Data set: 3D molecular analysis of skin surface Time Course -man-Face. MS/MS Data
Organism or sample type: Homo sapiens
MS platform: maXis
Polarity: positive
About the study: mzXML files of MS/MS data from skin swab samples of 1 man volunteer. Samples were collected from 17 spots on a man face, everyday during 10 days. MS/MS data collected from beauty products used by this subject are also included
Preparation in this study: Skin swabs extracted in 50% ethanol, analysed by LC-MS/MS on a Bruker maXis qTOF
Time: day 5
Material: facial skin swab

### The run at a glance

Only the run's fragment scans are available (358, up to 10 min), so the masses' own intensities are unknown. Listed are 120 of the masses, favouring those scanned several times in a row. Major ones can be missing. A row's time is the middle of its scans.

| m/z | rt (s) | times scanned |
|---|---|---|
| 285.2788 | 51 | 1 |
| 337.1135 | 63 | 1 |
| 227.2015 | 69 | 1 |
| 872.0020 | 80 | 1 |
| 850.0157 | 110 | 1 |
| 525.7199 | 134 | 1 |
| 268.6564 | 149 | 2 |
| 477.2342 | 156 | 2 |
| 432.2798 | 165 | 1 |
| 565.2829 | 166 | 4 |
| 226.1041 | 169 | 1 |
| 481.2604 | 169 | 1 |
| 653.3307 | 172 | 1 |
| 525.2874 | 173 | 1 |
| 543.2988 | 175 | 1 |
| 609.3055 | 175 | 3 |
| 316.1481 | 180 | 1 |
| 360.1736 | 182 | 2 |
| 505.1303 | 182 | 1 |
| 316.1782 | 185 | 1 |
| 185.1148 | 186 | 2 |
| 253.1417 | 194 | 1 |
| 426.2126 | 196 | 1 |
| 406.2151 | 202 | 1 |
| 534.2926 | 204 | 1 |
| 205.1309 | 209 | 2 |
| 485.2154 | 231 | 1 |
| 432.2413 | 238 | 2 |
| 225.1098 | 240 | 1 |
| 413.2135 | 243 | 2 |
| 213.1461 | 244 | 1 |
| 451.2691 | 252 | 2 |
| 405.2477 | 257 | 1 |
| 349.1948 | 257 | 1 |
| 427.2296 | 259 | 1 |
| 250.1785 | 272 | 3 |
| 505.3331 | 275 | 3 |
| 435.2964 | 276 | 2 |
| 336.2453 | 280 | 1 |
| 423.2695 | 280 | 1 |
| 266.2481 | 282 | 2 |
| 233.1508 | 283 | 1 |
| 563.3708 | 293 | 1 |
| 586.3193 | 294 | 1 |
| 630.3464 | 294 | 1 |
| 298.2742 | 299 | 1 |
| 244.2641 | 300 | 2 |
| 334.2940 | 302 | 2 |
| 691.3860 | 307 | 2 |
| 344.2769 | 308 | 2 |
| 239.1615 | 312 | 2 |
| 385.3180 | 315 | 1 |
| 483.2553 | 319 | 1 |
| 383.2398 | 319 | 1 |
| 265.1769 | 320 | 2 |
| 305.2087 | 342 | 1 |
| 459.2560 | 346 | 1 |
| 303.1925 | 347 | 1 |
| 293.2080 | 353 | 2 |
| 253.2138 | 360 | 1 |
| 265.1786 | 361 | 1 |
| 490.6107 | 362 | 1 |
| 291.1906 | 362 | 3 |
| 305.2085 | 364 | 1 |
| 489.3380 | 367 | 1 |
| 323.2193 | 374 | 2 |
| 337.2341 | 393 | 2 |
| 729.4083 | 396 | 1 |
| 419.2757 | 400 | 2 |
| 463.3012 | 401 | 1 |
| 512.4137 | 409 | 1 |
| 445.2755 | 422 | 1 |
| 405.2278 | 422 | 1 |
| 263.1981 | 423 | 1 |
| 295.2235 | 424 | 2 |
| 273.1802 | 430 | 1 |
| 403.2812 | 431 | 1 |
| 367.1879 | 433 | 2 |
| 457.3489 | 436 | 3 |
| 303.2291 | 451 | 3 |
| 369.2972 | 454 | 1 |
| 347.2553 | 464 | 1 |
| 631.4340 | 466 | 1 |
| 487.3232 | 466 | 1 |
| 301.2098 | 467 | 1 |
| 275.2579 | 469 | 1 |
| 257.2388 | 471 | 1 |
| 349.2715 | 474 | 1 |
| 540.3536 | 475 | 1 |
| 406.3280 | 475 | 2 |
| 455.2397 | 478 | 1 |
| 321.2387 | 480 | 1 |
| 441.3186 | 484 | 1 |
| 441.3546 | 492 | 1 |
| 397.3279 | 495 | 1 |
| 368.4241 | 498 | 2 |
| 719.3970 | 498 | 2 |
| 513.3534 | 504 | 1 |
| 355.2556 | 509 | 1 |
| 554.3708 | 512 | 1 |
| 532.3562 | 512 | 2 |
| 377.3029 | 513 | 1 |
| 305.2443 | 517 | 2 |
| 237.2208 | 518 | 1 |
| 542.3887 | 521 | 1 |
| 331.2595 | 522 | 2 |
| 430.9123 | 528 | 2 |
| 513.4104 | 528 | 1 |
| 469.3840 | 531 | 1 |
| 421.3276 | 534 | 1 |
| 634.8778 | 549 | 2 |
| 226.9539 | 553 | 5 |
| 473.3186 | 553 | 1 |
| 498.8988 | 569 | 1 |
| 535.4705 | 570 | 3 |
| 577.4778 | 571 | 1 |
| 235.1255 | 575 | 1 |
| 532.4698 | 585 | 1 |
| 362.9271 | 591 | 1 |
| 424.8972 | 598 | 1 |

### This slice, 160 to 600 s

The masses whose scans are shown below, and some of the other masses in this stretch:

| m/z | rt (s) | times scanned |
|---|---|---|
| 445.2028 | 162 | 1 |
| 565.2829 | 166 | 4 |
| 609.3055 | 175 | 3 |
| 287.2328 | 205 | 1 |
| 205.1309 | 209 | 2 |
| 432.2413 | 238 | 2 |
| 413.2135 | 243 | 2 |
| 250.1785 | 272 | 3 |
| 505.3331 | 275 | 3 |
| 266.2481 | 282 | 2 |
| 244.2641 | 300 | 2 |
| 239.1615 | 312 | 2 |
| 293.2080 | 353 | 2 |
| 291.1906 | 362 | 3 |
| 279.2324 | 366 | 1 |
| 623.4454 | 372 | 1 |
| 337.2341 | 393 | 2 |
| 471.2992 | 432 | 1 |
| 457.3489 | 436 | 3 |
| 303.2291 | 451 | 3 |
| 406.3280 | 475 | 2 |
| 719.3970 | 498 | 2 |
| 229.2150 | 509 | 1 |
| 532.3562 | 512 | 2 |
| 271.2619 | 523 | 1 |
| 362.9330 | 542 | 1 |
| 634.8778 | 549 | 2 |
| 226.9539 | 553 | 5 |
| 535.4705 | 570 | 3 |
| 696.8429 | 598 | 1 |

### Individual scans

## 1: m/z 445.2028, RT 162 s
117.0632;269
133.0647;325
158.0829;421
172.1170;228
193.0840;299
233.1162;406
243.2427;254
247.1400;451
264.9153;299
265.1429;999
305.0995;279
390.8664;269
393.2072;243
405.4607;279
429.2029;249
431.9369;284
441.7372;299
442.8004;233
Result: Ion formula probably C21H33O10+. This scan alone may not settle the call. Much of the strong signal is not assigned to this ion.

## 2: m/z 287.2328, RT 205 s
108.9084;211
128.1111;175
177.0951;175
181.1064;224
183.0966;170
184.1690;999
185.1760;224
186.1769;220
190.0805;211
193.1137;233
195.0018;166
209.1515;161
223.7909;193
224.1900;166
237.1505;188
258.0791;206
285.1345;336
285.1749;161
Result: Ion formula probably C15H31N2O3+. This scan alone may not settle the call. Much of the strong signal is not assigned to this ion.

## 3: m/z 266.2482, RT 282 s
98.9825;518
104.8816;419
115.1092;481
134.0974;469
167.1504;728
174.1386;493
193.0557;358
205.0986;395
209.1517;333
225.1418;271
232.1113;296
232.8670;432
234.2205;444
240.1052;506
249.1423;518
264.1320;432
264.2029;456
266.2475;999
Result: Ion formula probably C17H32NO+. Another ion of the same compound would help confirm this. Much of the strong signal is not assigned to this ion.

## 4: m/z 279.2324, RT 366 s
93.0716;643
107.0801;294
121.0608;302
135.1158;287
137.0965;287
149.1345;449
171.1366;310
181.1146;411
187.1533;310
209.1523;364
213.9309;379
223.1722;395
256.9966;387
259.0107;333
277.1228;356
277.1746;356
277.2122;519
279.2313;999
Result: Ion formula probably C18H31O2+. This scan alone may not settle the call. Much of the strong signal is not assigned to this ion.

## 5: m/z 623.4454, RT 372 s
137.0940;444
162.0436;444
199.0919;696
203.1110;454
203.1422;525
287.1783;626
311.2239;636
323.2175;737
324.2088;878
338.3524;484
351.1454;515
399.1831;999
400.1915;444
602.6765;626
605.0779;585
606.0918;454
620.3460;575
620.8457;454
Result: Ion formula probably C34H64NaO8+. Another ion of the same compound would help confirm this. Much of the strong signal is not assigned to this ion.

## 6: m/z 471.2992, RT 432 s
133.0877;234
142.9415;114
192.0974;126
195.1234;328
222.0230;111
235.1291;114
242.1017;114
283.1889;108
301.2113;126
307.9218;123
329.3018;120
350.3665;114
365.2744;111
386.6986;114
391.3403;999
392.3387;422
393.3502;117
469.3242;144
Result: Ion formula probably C22H47O8S+. Another ion of the same compound would help confirm this.

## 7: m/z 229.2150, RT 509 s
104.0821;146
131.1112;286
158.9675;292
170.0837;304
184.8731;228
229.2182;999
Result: Ion formula probably C14H29O2+. Possibly formed in the source.

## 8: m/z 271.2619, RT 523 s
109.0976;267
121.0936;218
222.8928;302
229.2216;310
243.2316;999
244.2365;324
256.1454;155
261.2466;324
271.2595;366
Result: Ion C17H35O2+, likely [M+H]+ of C17H34O2; structure open.

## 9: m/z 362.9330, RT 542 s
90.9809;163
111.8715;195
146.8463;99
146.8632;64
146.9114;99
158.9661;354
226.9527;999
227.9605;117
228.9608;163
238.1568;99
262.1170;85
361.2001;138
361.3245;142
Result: Reads as inorganic or metal-containing ion.

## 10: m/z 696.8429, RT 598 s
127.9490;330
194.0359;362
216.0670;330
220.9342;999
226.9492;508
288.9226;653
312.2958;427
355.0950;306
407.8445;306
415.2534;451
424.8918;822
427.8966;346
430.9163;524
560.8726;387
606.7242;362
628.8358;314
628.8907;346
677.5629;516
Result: Reads as inorganic or metal-containing ion.

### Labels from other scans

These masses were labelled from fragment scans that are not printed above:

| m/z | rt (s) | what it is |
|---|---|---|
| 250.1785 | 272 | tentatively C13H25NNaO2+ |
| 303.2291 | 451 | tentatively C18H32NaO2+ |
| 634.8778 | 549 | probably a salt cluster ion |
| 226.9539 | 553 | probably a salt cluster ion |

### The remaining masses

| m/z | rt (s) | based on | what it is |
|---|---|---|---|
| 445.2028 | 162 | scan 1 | tentatively C21H33O10+ (the spectrum may be mixed) |
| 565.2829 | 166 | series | probably a PEG-type polymer or detergent, in a series with steps of C2H4O |
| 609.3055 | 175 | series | probably a PEG-type polymer or detergent, in a series with steps of C2H4O |
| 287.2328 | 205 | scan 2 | tentatively C15H31N2O3+ (the spectrum may be mixed) |
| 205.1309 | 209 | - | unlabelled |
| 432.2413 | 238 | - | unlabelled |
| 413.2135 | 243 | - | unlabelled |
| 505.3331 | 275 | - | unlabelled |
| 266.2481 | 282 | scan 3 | tentatively C17H32NO+ (the spectrum may be mixed) |
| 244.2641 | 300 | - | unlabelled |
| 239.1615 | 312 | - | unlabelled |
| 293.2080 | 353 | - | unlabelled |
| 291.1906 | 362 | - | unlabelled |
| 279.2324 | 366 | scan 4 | tentatively C18H31O2+ (the spectrum may be mixed) |
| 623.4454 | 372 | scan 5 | tentatively C34H64NaO8+ (the spectrum may be mixed) |
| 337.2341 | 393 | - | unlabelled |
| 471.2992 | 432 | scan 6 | tentatively C22H47O8S+ |
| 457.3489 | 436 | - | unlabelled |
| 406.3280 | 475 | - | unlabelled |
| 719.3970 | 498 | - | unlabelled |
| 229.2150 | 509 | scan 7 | tentatively C14H29O2+ |
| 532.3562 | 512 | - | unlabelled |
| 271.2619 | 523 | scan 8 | probably C17H34O2 [M+H]+ |
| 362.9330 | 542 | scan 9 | probably an inorganic or metal-containing ion |
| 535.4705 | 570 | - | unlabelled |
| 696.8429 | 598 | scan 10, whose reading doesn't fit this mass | unlabelled |